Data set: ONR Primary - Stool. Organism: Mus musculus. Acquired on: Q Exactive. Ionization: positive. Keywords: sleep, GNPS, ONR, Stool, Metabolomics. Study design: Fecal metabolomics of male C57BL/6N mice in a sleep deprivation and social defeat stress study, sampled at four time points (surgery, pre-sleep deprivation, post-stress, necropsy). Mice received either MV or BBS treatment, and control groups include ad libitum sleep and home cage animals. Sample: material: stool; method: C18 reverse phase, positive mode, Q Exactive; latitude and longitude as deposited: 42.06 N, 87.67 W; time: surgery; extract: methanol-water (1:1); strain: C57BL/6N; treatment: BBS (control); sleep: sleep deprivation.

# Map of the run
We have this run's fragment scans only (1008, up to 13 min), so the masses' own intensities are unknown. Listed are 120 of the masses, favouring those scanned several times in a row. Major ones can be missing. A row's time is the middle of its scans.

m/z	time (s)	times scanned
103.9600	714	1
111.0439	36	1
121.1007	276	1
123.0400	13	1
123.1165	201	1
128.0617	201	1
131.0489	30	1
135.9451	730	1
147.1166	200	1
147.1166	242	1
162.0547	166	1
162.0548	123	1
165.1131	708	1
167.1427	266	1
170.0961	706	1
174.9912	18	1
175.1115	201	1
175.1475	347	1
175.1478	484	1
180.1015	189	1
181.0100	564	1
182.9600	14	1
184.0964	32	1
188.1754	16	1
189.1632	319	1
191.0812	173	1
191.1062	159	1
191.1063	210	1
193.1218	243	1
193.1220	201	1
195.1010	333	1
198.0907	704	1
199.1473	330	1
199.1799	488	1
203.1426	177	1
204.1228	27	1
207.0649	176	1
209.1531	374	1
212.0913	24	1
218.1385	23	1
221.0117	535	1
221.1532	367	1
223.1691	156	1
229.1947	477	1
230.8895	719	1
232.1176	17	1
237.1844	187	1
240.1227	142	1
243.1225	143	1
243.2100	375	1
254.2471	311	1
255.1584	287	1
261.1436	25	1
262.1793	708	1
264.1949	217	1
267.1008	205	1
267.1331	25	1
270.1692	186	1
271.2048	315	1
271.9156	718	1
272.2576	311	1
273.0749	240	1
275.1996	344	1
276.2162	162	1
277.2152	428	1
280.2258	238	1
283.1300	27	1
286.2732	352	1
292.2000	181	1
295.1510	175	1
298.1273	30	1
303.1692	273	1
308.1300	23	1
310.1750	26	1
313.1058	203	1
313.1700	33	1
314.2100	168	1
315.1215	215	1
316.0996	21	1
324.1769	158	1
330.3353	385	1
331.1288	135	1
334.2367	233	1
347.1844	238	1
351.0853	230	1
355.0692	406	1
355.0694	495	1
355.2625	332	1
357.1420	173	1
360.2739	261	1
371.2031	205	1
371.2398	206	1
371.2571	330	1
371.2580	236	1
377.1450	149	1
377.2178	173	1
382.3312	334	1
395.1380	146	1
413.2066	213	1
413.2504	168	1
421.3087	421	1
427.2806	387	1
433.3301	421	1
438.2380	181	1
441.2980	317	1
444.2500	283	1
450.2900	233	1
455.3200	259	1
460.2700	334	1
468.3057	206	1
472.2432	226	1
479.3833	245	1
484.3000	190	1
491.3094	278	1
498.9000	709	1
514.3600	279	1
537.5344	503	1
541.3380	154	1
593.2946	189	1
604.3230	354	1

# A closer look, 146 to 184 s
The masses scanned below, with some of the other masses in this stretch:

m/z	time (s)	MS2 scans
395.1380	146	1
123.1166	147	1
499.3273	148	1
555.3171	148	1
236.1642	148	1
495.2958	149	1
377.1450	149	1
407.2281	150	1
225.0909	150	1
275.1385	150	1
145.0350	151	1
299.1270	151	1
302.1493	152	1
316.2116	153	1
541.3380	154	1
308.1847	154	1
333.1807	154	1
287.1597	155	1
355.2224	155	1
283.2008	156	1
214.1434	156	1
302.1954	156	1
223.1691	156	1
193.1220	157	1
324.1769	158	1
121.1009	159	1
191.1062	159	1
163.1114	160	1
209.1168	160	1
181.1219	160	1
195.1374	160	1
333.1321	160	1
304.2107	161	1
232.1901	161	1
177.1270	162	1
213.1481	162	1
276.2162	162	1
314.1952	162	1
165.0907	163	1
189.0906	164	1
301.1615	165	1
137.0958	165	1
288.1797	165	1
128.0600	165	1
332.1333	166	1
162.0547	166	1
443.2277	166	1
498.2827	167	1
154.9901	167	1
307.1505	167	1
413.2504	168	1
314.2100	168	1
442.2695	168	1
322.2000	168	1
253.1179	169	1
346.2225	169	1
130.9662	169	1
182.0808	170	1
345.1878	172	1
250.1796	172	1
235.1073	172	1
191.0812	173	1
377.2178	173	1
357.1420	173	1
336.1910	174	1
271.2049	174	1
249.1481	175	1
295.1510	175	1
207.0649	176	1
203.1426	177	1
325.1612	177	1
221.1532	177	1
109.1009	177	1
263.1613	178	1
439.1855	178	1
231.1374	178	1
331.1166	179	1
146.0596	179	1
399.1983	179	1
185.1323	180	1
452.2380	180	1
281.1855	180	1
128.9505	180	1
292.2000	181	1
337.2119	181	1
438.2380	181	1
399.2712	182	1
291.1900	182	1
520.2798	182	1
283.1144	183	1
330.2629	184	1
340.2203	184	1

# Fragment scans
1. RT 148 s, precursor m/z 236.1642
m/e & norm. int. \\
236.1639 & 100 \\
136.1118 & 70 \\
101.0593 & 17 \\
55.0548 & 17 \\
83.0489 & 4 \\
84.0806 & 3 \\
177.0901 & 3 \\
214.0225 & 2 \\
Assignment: Ion formula C14H22NO2+; adduct and structure open.
Peak assignments:
236.1639 precursor
136.1118 C9H14N+
101.0593 C5H9O2+
83.0489 C5H7O+
55.0548 C4H7+

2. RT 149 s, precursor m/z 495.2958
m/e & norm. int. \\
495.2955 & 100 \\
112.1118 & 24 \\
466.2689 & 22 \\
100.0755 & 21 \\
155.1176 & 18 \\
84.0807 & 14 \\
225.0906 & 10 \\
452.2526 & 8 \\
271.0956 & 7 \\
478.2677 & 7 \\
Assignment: C28H39N4O4+; most likely C28H38N4O4 as [M+H]+. No structure assigned. Class: Macrolactams.
Peak assignments:
495.2955 precursor
478.2677 C28H36N3O4+
466.2689 C27H36N3O4+
452.2526 C26H34N3O4+
271.0956 C16H15O4+
225.0906 C15H13O2+
155.1176 C8H15N2O+
112.1118 C7H14N+
100.0755 C5H10NO+
84.0807 C5H10N+
Structure candidates for C28H38N4O4 [M+H]+, most likely first:
O=C1CC2NCCCNCCCCN(CCCN1)C(=O)CCc1ccc(O)c(c1)Oc1ccc2cc1 (in silico): 0.18
other: 0.82

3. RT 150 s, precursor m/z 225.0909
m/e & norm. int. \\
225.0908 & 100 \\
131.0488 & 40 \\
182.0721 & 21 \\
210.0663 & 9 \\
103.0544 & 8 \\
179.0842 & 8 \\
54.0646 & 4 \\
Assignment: Ion formula C15H13O2+; adduct and structure open.
Peak assignments:
225.0908 precursor
210.0663 C14H10O2+•
182.0721 C13H10O+•
179.0842 C14H11+
131.0488 C9H7O+
103.0544 C8H7+

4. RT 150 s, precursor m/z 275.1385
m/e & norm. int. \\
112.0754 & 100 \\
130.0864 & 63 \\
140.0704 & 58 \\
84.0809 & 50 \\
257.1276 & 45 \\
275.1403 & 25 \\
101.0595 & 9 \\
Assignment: C15H19N2O3+; most likely C15H18N2O3 as [M+H]+. No structure assigned.
Peak assignments:
275.1403 precursor
257.1276 C15H17N2O2+
140.0704 C7H10NO2+
130.0864 C6H12NO2+
112.0754 C6H10NO+
101.0595 C5H9O2+
84.0809 C5H10N+
Structure candidates for C15H18N2O3 [M+H]+, most likely first:
O=C(O)CCCCNCC(=O)c1c[nH]c2ccccc12 (in silico): 0.10
other: 0.90

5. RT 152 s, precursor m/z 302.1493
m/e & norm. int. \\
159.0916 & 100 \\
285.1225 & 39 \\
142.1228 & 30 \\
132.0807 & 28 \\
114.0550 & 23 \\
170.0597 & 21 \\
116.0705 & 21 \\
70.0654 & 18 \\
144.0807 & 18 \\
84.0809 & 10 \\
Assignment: [M+H]+ of C16H19N3O3: trp-pro, NC(Cc1c[nH]c2ccccc12)C(=O)N1CCCC1C(=O)O, or an isomer much like it. Class: Carboxylic acids and derivatives.
Peak assignments:
285.1225 C16H17N2O3+
170.0597 C11H8NO+
159.0916 C10H11N2+
144.0807 C10H10N+
142.1228 C8H16NO+
132.0807 C9H10N+
116.0705 C5H10NO2+
114.0550 C5H8NO2+
84.0809 C5H10N+
70.0654 C4H8N+

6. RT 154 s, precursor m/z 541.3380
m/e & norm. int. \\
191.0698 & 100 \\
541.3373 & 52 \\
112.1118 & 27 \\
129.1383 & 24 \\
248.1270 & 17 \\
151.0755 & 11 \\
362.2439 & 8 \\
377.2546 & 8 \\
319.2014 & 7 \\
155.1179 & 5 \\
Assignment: C30H45N4O5+; most likely C30H44N4O5 as [M+H]+. No structure assigned.
Peak assignments:
541.3373 precursor
377.2546 C20H33N4O3+
362.2439 C20H32N3O3+
319.2014 C18H27N2O3+
248.1270 C14H18NO3+
191.0698 C11H11O3+
155.1179 C8H15N2O+
151.0755 C9H11O2+
129.1383 C7H17N2+
112.1118 C7H14N+

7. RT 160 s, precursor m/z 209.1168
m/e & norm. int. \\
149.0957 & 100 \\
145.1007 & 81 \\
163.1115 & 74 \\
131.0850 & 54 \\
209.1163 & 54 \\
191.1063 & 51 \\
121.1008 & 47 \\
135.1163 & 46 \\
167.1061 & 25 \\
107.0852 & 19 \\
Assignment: [M+H-H2O]+ of C12H18O4; a weak lead is 12-hydroxyjasmonic acid, O=C(O)CC1CCC(=O)C1CC=CCCO or something close to it.
Peak assignments:
209.1163 precursor
191.1063 C12H15O2+
167.1061 C10H15O2+
163.1115 C11H15O+
149.0957 C10H13O+
145.1007 C11H13+
135.1163 C10H15+
131.0850 C10H11+
121.1008 C9H13+
107.0852 C8H11+
Structure candidates for C12H18O4 [M+H-H2O]+, most likely first:
12-hydroxyjasmonic acid, O=C(O)CC1CCC(=O)C1CC=CCCO: 0.22
4'-hydroxyjasmonic acid, CC(O)C=CCC1C(=O)CCC1CC(=O)O: 0.06
other: 0.72

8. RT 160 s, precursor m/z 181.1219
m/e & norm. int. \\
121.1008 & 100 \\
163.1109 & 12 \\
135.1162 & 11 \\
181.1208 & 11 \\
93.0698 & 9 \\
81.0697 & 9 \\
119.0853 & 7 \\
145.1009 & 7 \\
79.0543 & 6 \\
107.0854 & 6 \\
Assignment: C11H17O2+; most likely C11H16O2 as [M+H]+. No structure assigned.
Peak assignments:
181.1208 precursor
163.1109 C11H15O+
145.1009 C11H13+
135.1162 C10H15+
121.1008 C9H13+
119.0853 C9H11+
107.0854 C8H11+
93.0698 C7H9+
81.0697 C6H9+
79.0543 C6H7+

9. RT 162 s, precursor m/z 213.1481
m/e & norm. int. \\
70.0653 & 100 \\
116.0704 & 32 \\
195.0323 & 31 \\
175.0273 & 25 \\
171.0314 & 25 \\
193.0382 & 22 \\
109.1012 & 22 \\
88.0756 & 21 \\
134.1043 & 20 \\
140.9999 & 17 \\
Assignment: By mass alone: 109.1012 C8H13+.

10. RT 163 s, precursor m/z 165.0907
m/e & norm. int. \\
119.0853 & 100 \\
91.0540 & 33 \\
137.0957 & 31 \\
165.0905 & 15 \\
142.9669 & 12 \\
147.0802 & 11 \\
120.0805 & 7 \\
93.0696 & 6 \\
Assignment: C10H13O2+; most likely C10H12O2 as [M+H]+. No structure assigned.
Peak assignments:
165.0905 precursor
147.0802 C10H11O+
137.0957 C9H13O+
119.0853 C9H11+
93.0696 C7H9+
91.0540 C7H7+

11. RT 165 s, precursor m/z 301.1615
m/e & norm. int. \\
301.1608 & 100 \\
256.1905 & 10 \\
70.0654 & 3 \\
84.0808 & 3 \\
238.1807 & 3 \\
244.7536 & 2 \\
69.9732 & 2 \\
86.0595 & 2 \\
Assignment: By mass alone: 86.0595 C4H8NO+, 84.0808 C5H10N+, 70.0654 C4H8N+. Often a marker: 84.0808 (lysine or pipecolate immonium), 70.0654 (proline immonium); isomers are possible.

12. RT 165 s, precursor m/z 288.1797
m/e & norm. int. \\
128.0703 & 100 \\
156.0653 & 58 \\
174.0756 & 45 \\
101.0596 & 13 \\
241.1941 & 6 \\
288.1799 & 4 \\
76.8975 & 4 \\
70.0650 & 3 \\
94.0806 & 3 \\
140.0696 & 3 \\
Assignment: C14H26NO5+; most likely C14H25NO5 as [M+H]+. No structure assigned.
Peak assignments:
288.1799 precursor
174.0756 C7H12NO4+
156.0653 C7H10NO3+
128.0703 C6H10NO2+
101.0596 C5H9O2+

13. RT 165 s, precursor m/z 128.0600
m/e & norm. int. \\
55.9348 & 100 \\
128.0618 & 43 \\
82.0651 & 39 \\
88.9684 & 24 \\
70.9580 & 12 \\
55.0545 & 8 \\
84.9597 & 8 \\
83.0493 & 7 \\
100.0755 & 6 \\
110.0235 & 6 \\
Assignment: By mass alone: 83.0493 C5H7O+, 82.0651 C5H8N+, 55.0545 C4H7+.

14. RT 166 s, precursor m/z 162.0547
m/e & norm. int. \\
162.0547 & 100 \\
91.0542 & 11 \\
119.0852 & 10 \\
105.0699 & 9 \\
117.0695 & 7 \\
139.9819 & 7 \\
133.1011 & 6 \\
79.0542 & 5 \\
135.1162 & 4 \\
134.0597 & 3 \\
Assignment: Ion formula probably C9H8NO2+. A better scan would help confirm this.

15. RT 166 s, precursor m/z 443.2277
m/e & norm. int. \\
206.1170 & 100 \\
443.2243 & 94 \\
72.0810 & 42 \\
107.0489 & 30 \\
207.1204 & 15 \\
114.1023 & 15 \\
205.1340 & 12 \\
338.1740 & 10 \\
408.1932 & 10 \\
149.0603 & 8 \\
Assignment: By mass alone: 114.1023 C5H12N3+, 107.0489 C7H7O+, 72.0810 C4H10N+.

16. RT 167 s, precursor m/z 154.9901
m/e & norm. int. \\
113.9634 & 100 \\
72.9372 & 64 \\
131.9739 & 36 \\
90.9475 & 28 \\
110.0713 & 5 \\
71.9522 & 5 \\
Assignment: Reads as inorganic or metal-containing ion.

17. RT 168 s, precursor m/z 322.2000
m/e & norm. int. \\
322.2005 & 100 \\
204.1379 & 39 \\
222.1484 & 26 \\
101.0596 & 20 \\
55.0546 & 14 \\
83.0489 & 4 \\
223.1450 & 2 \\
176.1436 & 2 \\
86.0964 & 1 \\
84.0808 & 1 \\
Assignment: Ion formula C18H28NO4+; adduct and structure open.
Peak assignments:
322.2005 precursor
222.1484 C13H20NO2+
204.1379 C13H18NO+
176.1436 C12H18N+
101.0596 C5H9O2+
83.0489 C5H7O+
55.0546 C4H7+

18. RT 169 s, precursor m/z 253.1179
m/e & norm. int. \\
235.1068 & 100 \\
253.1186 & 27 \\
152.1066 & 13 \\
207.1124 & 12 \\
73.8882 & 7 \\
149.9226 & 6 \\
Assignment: C12H17N2O4+; most likely C12H16N2O4 as [M+H]+. No structure assigned.
Peak assignments:
253.1186 precursor
235.1068 C12H15N2O3+
207.1124 C11H15N2O2+
152.1066 C9H14NO+
Structure candidates for C12H16N2O4 [M+H]+, most likely first:
3-ethyl-2,5-pyrazinedipropanoic acid, CCc1nc(CCC(=O)O)cnc1CCC(=O)O: 0.35
other: 0.65

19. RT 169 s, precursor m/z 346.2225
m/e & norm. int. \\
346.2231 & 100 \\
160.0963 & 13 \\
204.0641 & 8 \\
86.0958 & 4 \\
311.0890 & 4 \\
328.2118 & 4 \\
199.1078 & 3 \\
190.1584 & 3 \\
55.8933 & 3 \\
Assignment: Ion formula probably C17H32NO6+. A better scan would help confirm this.
Peak assignments:
346.2231 precursor
328.2118 C17H30NO5+
190.1584 C13H20N+
160.0963 C7H14NO3+
86.0958 C5H12N+

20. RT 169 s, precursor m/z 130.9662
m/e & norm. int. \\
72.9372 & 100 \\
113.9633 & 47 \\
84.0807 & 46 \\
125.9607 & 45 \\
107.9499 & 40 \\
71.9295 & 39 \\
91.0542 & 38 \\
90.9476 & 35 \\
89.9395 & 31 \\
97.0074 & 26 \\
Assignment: Reads as inorganic or metal-containing ion.

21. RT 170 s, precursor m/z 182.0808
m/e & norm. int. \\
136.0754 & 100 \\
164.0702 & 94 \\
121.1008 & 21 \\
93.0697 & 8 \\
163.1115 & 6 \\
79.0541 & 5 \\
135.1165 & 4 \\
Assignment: Level 3: related to the [M+H-H2O]+ ion of 3,4-dihydroxyphenylglycol, OCC(O)c1ccc(O)c(O)c1, with +CH3N (+29.0265 Da). That gives C9H12NO3+. The formula is firmer than the structure.
Peak assignments:
164.0702 C9H10NO2+
136.0754 C8H10NO+
93.0697 C7H9+
79.0541 C6H7+

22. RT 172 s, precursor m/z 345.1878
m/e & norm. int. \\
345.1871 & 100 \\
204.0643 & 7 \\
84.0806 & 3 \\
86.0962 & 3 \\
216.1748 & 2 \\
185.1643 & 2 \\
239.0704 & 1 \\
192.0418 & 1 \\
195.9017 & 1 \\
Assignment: By mass alone: 86.0962 C5H12N+, 84.0806 C5H10N+. Often a marker: 86.0962 (leucine or isoleucine immonium), 84.0806 (lysine or pipecolate immonium); isomers are possible.

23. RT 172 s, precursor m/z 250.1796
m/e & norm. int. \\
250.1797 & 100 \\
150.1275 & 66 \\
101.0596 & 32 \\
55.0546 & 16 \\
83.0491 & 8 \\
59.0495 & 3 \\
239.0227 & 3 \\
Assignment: Ion formula C15H24NO2+; adduct and structure open.
Peak assignments:
250.1797 precursor
150.1275 C10H16N+
101.0596 C5H9O2+
83.0491 C5H7O+
55.0546 C4H7+

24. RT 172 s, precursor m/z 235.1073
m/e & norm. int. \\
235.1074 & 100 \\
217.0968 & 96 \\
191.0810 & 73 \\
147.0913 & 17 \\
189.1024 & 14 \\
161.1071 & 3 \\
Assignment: Ion formula C12H15N2O3+; adduct and structure open.
Peak assignments:
235.1074 precursor
217.0968 C12H13N2O2+
191.0810 C10H11N2O2+
189.1024 C11H13N2O+
147.0913 C9H11N2+

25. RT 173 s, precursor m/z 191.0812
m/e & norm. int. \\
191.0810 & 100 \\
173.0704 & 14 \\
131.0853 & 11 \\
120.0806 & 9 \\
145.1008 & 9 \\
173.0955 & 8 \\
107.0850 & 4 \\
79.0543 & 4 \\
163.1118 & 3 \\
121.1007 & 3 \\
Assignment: Ion formula probably C10H11N2O2+. Possibly formed in the source.

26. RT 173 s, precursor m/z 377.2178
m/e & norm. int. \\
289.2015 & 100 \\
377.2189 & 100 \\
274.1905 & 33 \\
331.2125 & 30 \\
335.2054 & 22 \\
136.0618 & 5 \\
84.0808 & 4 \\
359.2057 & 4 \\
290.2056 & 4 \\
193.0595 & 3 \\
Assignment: Candidate ion formulas, none certain: C19H29N4O4+, score 0.55. If right, neutral C19H28N4O4, [M+H]+. If C19H29N4O4+: assigned ions: 359.2057 C19H27N4O3+, 331.2125 C18H27N4O2+, 289.2015 C16H25N4O+, 274.1905 C16H24N3O+, 84.0808 C5H10N+. Precursor loses CH2O2 to 331.2125.

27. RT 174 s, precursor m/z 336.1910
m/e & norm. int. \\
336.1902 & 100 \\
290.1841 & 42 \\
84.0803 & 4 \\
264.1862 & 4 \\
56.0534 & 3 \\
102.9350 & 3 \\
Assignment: Ion formula probably C17H26N3O4+. This ion alone may not settle the call.

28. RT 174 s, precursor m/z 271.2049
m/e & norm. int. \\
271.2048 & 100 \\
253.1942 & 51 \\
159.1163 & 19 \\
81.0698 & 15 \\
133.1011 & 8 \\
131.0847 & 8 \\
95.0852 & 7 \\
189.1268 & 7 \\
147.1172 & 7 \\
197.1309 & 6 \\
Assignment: Level 4: C19H27O+.
Peak assignments:
271.2048 precursor
253.1942 C19H25+
189.1268 C13H17O+
159.1163 C12H15+
147.1172 C11H15+
133.1011 C10H13+
131.0847 C10H11+
95.0852 C7H11+
81.0698 C6H9+

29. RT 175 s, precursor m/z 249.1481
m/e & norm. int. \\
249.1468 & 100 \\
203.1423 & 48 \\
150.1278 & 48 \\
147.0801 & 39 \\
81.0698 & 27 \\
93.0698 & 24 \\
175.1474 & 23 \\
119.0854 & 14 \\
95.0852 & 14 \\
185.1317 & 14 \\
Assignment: Ion formula C15H21O3+; adduct and structure open.
Peak assignments:
249.1468 precursor
203.1423 C14H19O+
185.1317 C14H17+
175.1474 C13H19+
147.0801 C10H11O+
119.0854 C9H11+
95.0852 C7H11+
93.0698 C7H9+
81.0698 C6H9+

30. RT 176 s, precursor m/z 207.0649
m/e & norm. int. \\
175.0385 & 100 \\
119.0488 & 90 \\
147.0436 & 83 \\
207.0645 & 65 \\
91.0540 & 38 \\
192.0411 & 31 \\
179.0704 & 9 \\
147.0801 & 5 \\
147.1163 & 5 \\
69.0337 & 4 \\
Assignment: [M+H-H2O]+ of Sinapic acid (C11H12O5); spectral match. COc1cc(C=CC(=O)O)cc(OC)c1O. Class: Phenylpropanoids and polyketides / Cinnamic acids and derivatives.
Peak assignments:
207.0645 precursor
192.0411 C10H8O4+•
179.0704 C10H11O3+
175.0385 C10H7O3+
147.0436 C9H7O2+ coumaroyl acylium
119.0488 C8H7O+
91.0540 C7H7+ benzyl/tropylium

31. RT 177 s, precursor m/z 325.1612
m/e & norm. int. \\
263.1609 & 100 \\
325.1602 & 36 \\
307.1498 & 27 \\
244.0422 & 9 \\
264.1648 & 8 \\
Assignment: C15H26NaO6+; most likely C15H26O6 as [M+Na]+. No structure assigned.
Peak assignments:
325.1602 precursor
307.1498 C15H24NaO5+
263.1609 C14H24NaO3+

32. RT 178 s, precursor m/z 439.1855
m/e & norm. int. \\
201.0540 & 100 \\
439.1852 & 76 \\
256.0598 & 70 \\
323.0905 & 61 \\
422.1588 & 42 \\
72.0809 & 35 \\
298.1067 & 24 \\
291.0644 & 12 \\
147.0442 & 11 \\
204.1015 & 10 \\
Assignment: Ion formula probably C24H27N2O6+.
Peak assignments:
439.1852 precursor
422.1588 C24H24NO6+
323.0905 C19H15O5+
298.1067 C17H16NO4+
291.0644 C18H11O4+
256.0598 C14H10NO4+
204.1015 C12H14NO2+
201.0540 C12H9O3+
147.0442 C9H7O2+
72.0809 C4H10N+

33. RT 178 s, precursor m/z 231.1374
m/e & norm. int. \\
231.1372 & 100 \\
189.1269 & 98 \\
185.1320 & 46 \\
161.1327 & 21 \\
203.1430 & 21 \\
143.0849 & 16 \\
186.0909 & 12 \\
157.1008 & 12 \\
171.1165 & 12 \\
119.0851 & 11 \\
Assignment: Ion formula C15H19O2+; adduct and structure open.
Peak assignments:
231.1372 precursor
203.1430 C14H19O+
189.1269 C13H17O+
185.1320 C14H17+
171.1165 C13H15+
161.1327 C12H17+
157.1008 C12H13+
143.0849 C11H11+
119.0851 C9H11+

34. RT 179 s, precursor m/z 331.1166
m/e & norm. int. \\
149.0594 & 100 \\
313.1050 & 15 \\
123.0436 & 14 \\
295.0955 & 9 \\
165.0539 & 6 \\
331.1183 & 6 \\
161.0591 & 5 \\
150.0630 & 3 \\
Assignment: C18H19O6+; most likely C18H18O6 as [M+H]+. No structure assigned. Class: Furanoid lignans.
Peak assignments:
331.1183 precursor
295.0955 C18H15O4+
165.0539 C9H9O3+
161.0591 C10H9O2+
149.0594 C9H9O2+
123.0436 C7H7O2+
Structure candidates for C18H18O6 [M+H]+, most likely first:
3,4-bis[(3,4-dihydroxyphenyl)methyl]oxolan-2-one, O=C1OCC(Cc2ccc(O)c(O)c2)C1Cc1ccc(O)c(O)c1: 0.13
O=C1OCC(Cc2cc(O)cc(O)c2)C1Cc1cc(O)cc(O)c1 (in silico): 0.06
other: 0.81

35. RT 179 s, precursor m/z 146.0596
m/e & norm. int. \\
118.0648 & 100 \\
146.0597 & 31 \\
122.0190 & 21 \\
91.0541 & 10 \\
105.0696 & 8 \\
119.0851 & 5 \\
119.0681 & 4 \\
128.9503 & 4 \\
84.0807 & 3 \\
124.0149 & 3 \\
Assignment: Ion formula C9H8NO+; adduct and structure open. Class: Indoles and derivatives.
Peak assignments:
146.0597 precursor
118.0648 C8H8N+
91.0541 C7H7+

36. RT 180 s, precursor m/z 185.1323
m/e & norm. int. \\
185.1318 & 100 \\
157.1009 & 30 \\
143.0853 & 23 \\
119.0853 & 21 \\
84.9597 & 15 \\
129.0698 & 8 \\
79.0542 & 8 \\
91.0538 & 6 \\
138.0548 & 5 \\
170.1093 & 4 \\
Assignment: Ion formula C14H17+; adduct and structure open.
Peak assignments:
185.1318 precursor
170.1093 C13H14+•
157.1009 C12H13+
143.0853 C11H11+
129.0698 C10H9+
119.0853 C9H11+
91.0538 C7H7+
79.0542 C6H7+

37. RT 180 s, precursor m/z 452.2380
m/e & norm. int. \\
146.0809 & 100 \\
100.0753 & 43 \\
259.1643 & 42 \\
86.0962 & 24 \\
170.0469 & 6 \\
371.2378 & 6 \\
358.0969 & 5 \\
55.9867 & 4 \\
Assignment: C22H34N3O7+; most likely C22H33N3O7 as [M+H]+. No structure assigned. Class: Carboxylic acids and derivatives.
Peak assignments:
259.1643 C12H23N2O4+
146.0809 C6H12NO3+
100.0753 C5H10NO+
86.0962 C5H12N+

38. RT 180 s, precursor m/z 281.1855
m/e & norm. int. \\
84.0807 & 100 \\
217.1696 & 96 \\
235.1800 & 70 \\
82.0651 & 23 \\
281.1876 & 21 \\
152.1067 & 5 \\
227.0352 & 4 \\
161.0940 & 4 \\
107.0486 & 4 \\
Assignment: Ion formula probably C15H25N2O3+.
Peak assignments:
281.1876 precursor
235.1800 C14H23N2O+
217.1696 C14H21N2+
152.1067 C9H14NO+
84.0807 C5H10N+
82.0651 C5H8N+

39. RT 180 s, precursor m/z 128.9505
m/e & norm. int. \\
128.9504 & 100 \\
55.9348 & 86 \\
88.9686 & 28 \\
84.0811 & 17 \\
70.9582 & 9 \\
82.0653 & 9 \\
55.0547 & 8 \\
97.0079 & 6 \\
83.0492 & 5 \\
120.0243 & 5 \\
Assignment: Reads as inorganic or metal-containing ion.

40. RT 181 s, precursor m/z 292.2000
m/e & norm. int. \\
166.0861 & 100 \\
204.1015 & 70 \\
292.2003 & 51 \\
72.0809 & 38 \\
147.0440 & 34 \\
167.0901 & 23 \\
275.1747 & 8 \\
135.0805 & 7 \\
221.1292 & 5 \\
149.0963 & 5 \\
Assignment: Ion formula C16H26N3O2+; adduct and structure open.
Peak assignments:
292.2003 precursor
275.1747 C16H23N2O2+
204.1015 C12H14NO2+
166.0861 C9H12NO2+
149.0963 C10H13O+
147.0440 C9H7O2+
135.0805 C9H11O+
72.0809 C4H10N+
Structure candidates for C16H25N3O2 [M+H]+, most likely first:
NCCCCNCCCNC(=O)C=Cc1ccc(O)cc1 (in silico): 0.13
p-Coumaroyl spermidine, NCCCNCCCCNC(=O)C=Cc1ccc(O)cc1: 0.07
other: 0.80

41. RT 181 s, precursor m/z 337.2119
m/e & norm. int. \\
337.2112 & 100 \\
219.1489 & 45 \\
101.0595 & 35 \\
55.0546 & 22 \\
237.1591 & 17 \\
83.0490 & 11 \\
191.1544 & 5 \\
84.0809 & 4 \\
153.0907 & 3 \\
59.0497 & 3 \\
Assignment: Ion formula probably C18H29N2O4+. A better scan would help confirm this.
Peak assignments:
337.2112 precursor
237.1591 C13H21N2O2+
219.1489 C13H19N2O+
191.1544 C12H19N2+
153.0907 C9H13O2+
101.0595 C5H9O2+
84.0809 C5H10N+
83.0490 C5H7O+
59.0497 C3H7O+
55.0546 C4H7+

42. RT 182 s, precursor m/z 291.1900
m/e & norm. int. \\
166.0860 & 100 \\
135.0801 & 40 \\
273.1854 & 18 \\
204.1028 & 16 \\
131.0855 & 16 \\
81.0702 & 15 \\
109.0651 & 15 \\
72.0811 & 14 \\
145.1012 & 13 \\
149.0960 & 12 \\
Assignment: By mass alone: 145.1012 C11H13+, 131.0855 C10H11+, 81.0702 C6H9+, 72.0811 C4H10N+.

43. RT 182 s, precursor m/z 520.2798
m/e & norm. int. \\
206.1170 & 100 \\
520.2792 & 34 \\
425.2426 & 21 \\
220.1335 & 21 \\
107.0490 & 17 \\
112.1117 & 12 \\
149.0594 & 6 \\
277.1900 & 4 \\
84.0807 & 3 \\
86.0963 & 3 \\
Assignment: Ion formula probably C30H38N3O5+. A better scan would help confirm this.
Peak assignments:
520.2792 precursor
425.2426 C25H33N2O4+
277.1900 C16H25N2O2+
220.1335 C13H18NO2+
206.1170 C12H16NO2+
149.0594 C9H9O2+
112.1117 C7H14N+
107.0490 C7H7O+

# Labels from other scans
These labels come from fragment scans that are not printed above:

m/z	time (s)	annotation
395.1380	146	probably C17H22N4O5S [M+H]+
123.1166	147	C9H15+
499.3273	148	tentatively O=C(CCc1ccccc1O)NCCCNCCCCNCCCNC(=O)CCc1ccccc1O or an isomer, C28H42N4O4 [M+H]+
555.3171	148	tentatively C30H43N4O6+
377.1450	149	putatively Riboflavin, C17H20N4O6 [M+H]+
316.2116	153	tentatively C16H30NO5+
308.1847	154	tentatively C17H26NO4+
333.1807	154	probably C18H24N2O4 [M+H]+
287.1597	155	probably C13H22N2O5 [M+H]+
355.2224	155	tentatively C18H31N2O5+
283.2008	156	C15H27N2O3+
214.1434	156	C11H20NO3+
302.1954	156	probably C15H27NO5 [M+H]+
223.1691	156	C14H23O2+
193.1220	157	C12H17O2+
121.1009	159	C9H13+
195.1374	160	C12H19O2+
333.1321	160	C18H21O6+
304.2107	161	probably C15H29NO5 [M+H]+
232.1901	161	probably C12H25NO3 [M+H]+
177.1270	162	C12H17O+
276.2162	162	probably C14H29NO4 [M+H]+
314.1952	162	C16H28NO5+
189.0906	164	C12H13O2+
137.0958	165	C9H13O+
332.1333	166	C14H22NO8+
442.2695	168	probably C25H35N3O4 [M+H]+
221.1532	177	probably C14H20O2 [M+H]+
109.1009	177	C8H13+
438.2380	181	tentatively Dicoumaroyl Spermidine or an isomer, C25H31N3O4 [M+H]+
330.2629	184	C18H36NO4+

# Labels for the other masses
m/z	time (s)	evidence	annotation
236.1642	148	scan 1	C14H22NO2+
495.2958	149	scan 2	probably C28H38N4O4 [M+H]+
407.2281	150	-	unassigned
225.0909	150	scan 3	C15H13O2+
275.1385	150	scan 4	probably C15H18N2O3 [M+H]+
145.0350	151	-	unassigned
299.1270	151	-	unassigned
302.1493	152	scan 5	trp-pro or an isomer, C16H19N3O3 [M+H]+
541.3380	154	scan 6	probably C30H44N4O5 [M+H]+
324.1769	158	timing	probably [M+Na]+ of the molecule that gives 302.1954 (C15H27NO5)
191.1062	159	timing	probably [M+H-2H2O]+ of the molecule that gives 209.1168 (tentatively 12-hydroxyjasmonic acid or an isomer)
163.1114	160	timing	probably [M+H-H2O]+ of the molecule that gives 181.1219 (C11H16O2)
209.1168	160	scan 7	tentatively 12-hydroxyjasmonic acid or an isomer, C12H18O4 [M+H-H2O]+
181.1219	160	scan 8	probably C11H16O2 [M+H]+
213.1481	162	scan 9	unassigned
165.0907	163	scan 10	probably C10H12O2 [M+H]+
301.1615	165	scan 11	unassigned
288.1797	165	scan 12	probably C14H25NO5 [M+H]+
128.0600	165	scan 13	unassigned
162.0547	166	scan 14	tentatively C9H8NO2+
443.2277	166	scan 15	unassigned
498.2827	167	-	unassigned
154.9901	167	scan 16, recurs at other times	probably an inorganic or metal-containing ion (perhaps background, or a peak's tail)
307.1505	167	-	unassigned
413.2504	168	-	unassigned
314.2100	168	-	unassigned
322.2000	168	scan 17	C18H28NO4+
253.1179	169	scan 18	probably C12H16N2O4 [M+H]+
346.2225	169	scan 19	tentatively C17H32NO6+
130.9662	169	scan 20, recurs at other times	probably an inorganic or metal-containing ion (perhaps background, or a peak's tail)
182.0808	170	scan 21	C9H12NO3+
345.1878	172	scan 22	unassigned
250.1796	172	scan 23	C15H24NO2+
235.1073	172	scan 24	C12H15N2O3+
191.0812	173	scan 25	tentatively C10H11N2O2+
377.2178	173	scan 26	unassigned
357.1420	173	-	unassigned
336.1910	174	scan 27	tentatively C17H26N3O4+
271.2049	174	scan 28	C19H27O+
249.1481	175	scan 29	C15H21O3+
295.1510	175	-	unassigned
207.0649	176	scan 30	putatively Sinapic acid, C11H12O5 [M+H-H2O]+
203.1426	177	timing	probably [M+H-H2O]+ of the molecule that gives 221.1532 (C14H20O2)
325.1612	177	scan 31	probably C15H26O6 [M+Na]+
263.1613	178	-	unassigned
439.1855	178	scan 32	tentatively C24H27N2O6+
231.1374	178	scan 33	C15H19O2+
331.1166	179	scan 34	probably C18H18O6 [M+H]+
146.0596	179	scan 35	C9H8NO+
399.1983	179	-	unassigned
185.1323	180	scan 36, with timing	probably [M+H-2H2O]+ of the molecule that gives 221.1532 (C14H20O2)
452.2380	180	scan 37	probably C22H33N3O7 [M+H]+
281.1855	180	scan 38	tentatively C15H25N2O3+
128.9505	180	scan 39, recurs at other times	probably an inorganic or metal-containing ion (perhaps background, or a peak's tail)
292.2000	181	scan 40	C16H26N3O2+
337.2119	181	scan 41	tentatively C18H29N2O4+
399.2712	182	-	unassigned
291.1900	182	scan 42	unassigned
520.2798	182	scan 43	tentatively C30H38N3O5+
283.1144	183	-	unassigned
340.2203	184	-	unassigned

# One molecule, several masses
- At 156 s, 2 masses probably come from one molecule, C15H27NO5: 302.1954 [M+H]+ and 324.1769 [M+Na]+.
- At 160 s, 2 masses probably come from one molecule, tentatively 12-hydroxyjasmonic acid or an isomer (C12H18O4): 209.1168 [M+H-H2O]+ and 191.1062 [M+H-2H2O]+.
- At 160 s, 2 masses probably come from one molecule, C11H16O2: 181.1219 [M+H]+ and 163.1114 [M+H-H2O]+.
- At 177 s, 3 masses probably come from one molecule, C14H20O2: 221.1532 [M+H]+, 203.1426 [M+H-H2O]+ and 185.1323 [M+H-2H2O]+.